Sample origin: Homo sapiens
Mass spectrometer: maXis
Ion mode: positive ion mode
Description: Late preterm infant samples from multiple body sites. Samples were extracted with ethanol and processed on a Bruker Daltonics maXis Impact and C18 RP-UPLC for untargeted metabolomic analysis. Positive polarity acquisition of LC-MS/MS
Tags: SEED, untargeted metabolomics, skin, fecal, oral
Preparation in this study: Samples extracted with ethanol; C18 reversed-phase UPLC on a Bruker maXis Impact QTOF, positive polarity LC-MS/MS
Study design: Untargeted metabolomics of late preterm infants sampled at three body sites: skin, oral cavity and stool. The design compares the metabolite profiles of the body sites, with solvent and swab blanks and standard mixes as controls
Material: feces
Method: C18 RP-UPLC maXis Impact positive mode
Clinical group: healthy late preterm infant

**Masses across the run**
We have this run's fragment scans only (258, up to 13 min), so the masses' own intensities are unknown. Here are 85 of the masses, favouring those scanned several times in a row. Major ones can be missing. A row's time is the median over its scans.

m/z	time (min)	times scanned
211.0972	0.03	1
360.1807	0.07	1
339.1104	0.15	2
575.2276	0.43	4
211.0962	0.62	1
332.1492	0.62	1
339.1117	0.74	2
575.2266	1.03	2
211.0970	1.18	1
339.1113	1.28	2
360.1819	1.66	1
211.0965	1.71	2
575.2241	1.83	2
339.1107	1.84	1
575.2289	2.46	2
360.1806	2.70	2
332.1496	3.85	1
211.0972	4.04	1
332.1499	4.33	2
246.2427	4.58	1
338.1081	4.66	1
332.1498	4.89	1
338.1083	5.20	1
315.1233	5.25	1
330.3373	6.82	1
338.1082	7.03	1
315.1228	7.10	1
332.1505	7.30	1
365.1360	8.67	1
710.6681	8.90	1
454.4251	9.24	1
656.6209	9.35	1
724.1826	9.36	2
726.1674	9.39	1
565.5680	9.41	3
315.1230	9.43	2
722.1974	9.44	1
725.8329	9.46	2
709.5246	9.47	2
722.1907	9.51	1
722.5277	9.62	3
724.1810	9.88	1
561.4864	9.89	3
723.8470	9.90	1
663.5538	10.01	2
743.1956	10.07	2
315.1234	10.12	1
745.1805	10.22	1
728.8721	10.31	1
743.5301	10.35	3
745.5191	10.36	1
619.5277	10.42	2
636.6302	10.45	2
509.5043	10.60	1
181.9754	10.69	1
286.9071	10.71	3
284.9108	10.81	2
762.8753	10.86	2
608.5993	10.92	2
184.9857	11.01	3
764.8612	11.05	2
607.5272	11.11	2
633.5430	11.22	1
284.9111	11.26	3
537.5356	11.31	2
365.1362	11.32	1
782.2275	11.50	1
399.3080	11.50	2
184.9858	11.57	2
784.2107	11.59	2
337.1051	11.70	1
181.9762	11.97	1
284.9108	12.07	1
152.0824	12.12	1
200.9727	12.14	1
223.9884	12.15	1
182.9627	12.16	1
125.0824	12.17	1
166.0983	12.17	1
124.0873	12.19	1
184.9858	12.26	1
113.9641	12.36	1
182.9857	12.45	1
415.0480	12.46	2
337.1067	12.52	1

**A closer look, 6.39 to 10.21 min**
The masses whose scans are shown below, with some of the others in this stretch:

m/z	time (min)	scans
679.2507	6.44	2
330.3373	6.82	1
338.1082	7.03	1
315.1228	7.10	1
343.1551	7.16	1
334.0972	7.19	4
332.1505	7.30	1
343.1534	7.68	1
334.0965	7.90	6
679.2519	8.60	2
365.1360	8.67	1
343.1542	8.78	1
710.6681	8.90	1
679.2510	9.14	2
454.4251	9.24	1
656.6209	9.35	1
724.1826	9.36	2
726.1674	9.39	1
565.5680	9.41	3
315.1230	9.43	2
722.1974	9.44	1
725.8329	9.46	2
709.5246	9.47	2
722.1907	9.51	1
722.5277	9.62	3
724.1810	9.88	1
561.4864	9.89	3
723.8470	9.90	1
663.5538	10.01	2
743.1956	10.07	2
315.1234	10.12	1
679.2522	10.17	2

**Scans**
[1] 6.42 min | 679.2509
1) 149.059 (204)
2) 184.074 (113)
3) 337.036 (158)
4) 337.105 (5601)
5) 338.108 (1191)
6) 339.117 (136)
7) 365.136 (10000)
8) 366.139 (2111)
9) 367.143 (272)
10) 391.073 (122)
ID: Ion C38H40NaO10+, likely [2M+Na]+ of C19H20O5; structure open. Another ion of the same compound would help confirm this. (p = 0.81)

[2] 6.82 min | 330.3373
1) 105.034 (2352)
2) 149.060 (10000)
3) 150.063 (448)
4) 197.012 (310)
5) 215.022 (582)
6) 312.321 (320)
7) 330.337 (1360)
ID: Composition C20H44NO2+; not identified further.

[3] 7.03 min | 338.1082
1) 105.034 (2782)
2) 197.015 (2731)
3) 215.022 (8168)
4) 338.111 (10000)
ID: Best ion formula, uncertain: C18H18NaO5+. What was isolated is the M+1 isotope of that ion.

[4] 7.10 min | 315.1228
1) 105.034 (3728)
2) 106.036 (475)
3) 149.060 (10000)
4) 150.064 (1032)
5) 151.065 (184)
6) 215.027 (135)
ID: Likely Diethylene glycol dibenzoate, O=C(OCCOCCOC(=O)c1ccccc1)c1ccccc1 or a close isomer (C18H18O5, [M+H]+). (p = 0.89).
Peak assignments: 105.034 = C7H5O+; 149.060 = C9H9O2+
Structure candidates for C18H18O5 [M+H]+, most likely first: Diethylene glycol dibenzoate, O=C(OCCOCCOC(=O)c1ccccc1)c1ccccc1 (42%); other (58%)

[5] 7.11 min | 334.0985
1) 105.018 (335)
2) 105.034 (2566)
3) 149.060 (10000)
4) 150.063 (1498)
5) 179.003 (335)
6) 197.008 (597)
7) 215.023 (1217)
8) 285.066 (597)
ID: No confident formula. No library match.

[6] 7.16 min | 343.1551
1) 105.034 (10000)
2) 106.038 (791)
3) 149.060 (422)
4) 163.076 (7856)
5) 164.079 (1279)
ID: Tentatively Di(propylene glycol) dibenzoate, CC(COCC(C)OC(=O)c1ccccc1)OC(=O)c1ccccc1 (C20H22O5, [M+H]+). (p = 0.61).
Peak assignments: 105.034 = C7H5O+; 149.060 = C9H9O2+; 163.076 = C10H11O2+
Structure candidates for C20H22O5 [M+H]+, most likely first: Di(propylene glycol) dibenzoate, CC(COCC(C)OC(=O)c1ccccc1)OC(=O)c1ccccc1 (61%); 2-(2-benzoyloxypropoxy)propyl benzoate, CC(COC(=O)c1ccccc1)OCC(C)OC(=O)c1ccccc1 (11%); 3-(3-benzoyloxypropoxy)propyl benzoate, O=C(OCCCOCCCOC(=O)c1ccccc1)c1ccccc1 (10%); 2-(1-benzoyloxypropan-2-yloxy)propyl benzoate, CC(COC(=O)c1ccccc1)OC(C)COC(=O)c1ccccc1 (9%); other (9%)

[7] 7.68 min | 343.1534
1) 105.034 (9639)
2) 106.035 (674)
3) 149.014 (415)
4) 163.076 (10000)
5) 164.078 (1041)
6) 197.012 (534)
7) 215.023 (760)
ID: Tentatively Di(propylene glycol) dibenzoate, CC(COCC(C)OC(=O)c1ccccc1)OC(=O)c1ccccc1 (C20H22O5, [M+H]+). (p = 0.61). Class: Benzene and substituted derivatives.
Peak assignments: 105.034 = C7H5O+; 163.076 = C10H11O2+
Structure candidates for C20H22O5 [M+H]+, most likely first: Di(propylene glycol) dibenzoate, CC(COCC(C)OC(=O)c1ccccc1)OC(=O)c1ccccc1 (61%); 2-(2-benzoyloxypropoxy)propyl benzoate, CC(COC(=O)c1ccccc1)OCC(C)OC(=O)c1ccccc1 (11%); 3-(3-benzoyloxypropoxy)propyl benzoate, O=C(OCCCOCCCOC(=O)c1ccccc1)c1ccccc1 (10%); 2-(1-benzoyloxypropan-2-yloxy)propyl benzoate, CC(COC(=O)c1ccccc1)OC(C)COC(=O)c1ccccc1 (9%); other (9%)

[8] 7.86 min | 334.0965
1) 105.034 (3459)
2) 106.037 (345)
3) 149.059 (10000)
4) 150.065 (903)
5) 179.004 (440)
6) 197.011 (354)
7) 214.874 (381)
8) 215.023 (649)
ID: No confident formula. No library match.

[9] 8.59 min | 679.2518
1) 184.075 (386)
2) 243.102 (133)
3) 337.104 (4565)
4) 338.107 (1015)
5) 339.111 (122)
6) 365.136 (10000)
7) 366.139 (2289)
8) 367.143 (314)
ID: Formula candidates: C40H39O10+ 0.18. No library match.

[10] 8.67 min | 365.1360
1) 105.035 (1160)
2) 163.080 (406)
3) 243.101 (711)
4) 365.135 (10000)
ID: Tentatively Di(propylene glycol) dibenzoate, CC(COCC(C)OC(=O)c1ccccc1)OC(=O)c1ccccc1 (C20H22O5, [M+Na]+). (p = 0.52).
Peak assignments: 105.035 = C7H5O+; 365.135 = C20H22NaO5+ (precursor)
Structure candidates for C20H22O5 [M+Na]+, most likely first: Di(propylene glycol) dibenzoate, CC(COCC(C)OC(=O)c1ccccc1)OC(=O)c1ccccc1 (52%); other (48%)

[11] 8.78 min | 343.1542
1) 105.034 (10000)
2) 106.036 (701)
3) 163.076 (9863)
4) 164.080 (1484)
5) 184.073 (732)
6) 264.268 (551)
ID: Tentatively Di(propylene glycol) dibenzoate, CC(COCC(C)OC(=O)c1ccccc1)OC(=O)c1ccccc1 (C20H22O5, [M+H]+). (p = 0.61).
Peak assignments: 105.034 = C7H5O+; 163.076 = C10H11O2+
Structure candidates for C20H22O5 [M+H]+, most likely first: Di(propylene glycol) dibenzoate, CC(COCC(C)OC(=O)c1ccccc1)OC(=O)c1ccccc1 (61%); 2-(2-benzoyloxypropoxy)propyl benzoate, CC(COC(=O)c1ccccc1)OCC(C)OC(=O)c1ccccc1 (11%); 3-(3-benzoyloxypropoxy)propyl benzoate, O=C(OCCCOCCCOC(=O)c1ccccc1)c1ccccc1 (10%); 2-(1-benzoyloxypropan-2-yloxy)propyl benzoate, CC(COC(=O)c1ccccc1)OC(C)COC(=O)c1ccccc1 (9%); other (9%)

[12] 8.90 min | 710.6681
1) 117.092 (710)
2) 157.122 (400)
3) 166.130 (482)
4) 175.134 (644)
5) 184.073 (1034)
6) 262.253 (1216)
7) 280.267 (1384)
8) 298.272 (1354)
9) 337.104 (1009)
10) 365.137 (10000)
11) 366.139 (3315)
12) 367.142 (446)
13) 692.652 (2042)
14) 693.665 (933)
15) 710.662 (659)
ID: Composition C44H88NO5+; not identified further.

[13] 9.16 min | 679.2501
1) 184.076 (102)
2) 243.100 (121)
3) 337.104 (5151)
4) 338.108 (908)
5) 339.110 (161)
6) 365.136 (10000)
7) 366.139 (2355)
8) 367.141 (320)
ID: Formula candidates: C29H43O18+ 0.09. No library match.

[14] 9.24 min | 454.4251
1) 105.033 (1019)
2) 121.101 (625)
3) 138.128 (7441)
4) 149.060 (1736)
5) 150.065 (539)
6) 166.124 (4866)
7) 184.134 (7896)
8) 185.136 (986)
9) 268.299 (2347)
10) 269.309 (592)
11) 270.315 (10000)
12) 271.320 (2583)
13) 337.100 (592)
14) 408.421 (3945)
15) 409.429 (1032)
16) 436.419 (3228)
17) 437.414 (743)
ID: Tentatively 10-(octadecylamino)-10-oxodecanoic acid, CCCCCCCCCCCCCCCCCCNC(=O)CCCCCCCCC(=O)O or a related isomer (C28H55NO3, [M+H]+). (p = 0.68).
Peak assignments: 105.033 = C7H5O+; 121.101 = C9H13+; 138.128 = C9H16N+; 166.124 = C10H16NO+; 184.134 = C10H18NO2+; 268.299 = C18H38N+; 270.315 = C18H40N+; 408.421 = C27H54NO+ (CH2O2 lost); 436.419 = C28H54NO2+ (H2O lost)

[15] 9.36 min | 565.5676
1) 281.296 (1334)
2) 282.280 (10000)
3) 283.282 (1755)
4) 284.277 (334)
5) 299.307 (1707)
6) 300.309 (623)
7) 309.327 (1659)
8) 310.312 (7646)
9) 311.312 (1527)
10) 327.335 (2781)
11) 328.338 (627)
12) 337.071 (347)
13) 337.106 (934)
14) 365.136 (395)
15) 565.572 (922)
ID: Likely N-[2-(hexadecanoylamino)ethyl]octadecanamide, CCCCCCCCCCCCCCCCCC(=O)NCCNC(=O)CCCCCCCCCCCCCCC or a close isomer (C36H72N2O2, [M+H]+). (p = 0.73).
Peak assignments: 281.296 = C18H37N2+; 282.280 = C18H36NO+; 299.307 = C18H39N2O+; 309.327 = C20H41N2+; 310.312 = C20H40NO+; 327.335 = C20H43N2O+; 565.572 = C36H73N2O2+ (precursor)

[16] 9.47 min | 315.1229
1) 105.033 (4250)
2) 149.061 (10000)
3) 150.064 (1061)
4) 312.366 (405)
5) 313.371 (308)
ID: Likely Diethylene glycol dibenzoate, O=C(OCCOCCOC(=O)c1ccccc1)c1ccccc1 or a close isomer (C18H18O5, [M+H]+). (p = 0.89).
Peak assignments: 105.033 = C7H5O+; 149.061 = C9H9O2+
Structure candidates for C18H18O5 [M+H]+, most likely first: Diethylene glycol dibenzoate, O=C(OCCOCCOC(=O)c1ccccc1)c1ccccc1 (42%); other (58%)

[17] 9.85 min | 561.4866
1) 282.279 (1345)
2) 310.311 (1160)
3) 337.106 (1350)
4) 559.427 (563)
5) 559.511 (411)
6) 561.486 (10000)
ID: Best ion formula, uncertain: C36H65O4+. This scan alone may not settle the call.

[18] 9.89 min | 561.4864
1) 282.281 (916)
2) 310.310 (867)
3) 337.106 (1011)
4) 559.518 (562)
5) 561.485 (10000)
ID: Best ion formula, uncertain: C36H65O4+. This scan alone may not settle the call.

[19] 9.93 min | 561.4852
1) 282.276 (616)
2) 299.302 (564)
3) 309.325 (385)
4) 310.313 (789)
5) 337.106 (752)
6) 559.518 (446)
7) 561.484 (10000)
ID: Best ion formula, uncertain: C36H65O4+. This scan alone may not settle the call.

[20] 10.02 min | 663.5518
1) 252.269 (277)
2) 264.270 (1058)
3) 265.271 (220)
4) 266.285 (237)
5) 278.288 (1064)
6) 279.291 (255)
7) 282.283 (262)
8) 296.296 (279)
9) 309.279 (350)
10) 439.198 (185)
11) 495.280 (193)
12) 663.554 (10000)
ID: Formula candidates: C36H75N2O8+ 0.11. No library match.

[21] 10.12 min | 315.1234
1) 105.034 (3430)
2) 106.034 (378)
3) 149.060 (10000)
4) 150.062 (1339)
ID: Likely Diethylene glycol dibenzoate, O=C(OCCOCCOC(=O)c1ccccc1)c1ccccc1 or a close isomer (C18H18O5, [M+H]+). (p = 0.89).
Peak assignments: 105.034 = C7H5O+; 149.060 = C9H9O2+
Structure candidates for C18H18O5 [M+H]+, most likely first: Diethylene glycol dibenzoate, O=C(OCCOCCOC(=O)c1ccccc1)c1ccccc1 (42%); other (58%)

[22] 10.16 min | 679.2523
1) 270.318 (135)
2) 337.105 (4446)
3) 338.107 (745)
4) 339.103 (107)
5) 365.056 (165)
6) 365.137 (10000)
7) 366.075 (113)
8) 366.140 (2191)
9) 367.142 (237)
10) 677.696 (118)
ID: Formula candidates: C40H39O10+ 0.18. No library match.

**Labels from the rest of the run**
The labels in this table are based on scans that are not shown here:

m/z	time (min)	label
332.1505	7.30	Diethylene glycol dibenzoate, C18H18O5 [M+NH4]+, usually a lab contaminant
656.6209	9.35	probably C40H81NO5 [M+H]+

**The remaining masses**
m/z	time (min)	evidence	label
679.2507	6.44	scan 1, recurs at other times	probably C19H20O5 [2M+Na]+ (perhaps background, or a peak's tail)
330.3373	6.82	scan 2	probably C20H44NO2+
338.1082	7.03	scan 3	perhaps an isotope peak of C18H18NaO5+
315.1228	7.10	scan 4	likely Diethylene glycol dibenzoate or an isomer, C18H18O5 [M+H]+, usually a lab contaminant
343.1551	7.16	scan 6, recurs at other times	tentatively Di(propylene glycol) dibenzoate, C20H22O5 [M+H]+, usually a lab contaminant (perhaps background, or a peak's tail)
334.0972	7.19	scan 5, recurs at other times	unknown (perhaps background, or a peak's tail)
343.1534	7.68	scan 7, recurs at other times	tentatively Di(propylene glycol) dibenzoate, C20H22O5 [M+H]+, usually a lab contaminant (perhaps background, or a peak's tail)
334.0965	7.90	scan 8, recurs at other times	unknown (perhaps background, or a peak's tail)
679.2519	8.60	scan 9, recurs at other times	unknown (perhaps background, or a peak's tail)
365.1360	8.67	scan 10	tentatively Di(propylene glycol) dibenzoate, C20H22O5 [M+Na]+, usually a lab contaminant
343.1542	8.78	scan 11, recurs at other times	tentatively Di(propylene glycol) dibenzoate, C20H22O5 [M+H]+, usually a lab contaminant (perhaps background, or a peak's tail)
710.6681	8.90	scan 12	probably C44H88NO5+
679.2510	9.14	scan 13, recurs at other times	unknown (perhaps background, or a peak's tail)
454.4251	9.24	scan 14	tentatively 10-(octadecylamino)-10-oxodecanoic acid or an isomer, C28H55NO3 [M+H]+, usually a lab contaminant
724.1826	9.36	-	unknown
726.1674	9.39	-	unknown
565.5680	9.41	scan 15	likely N-[2-(hexadecanoylamino)ethyl]octadecanamide or an isomer, C36H72N2O2 [M+H]+, usually a lab contaminant
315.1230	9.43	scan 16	likely Diethylene glycol dibenzoate or an isomer, C18H18O5 [M+H]+, usually a lab contaminant
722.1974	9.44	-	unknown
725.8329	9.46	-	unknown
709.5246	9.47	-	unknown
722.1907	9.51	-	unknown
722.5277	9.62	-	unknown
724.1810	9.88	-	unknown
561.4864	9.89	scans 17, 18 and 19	tentatively C36H65O4+
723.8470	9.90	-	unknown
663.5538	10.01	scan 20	unknown
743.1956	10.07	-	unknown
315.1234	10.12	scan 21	likely Diethylene glycol dibenzoate or an isomer, C18H18O5 [M+H]+, usually a lab contaminant
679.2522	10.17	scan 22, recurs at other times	unknown (perhaps background, or a peak's tail)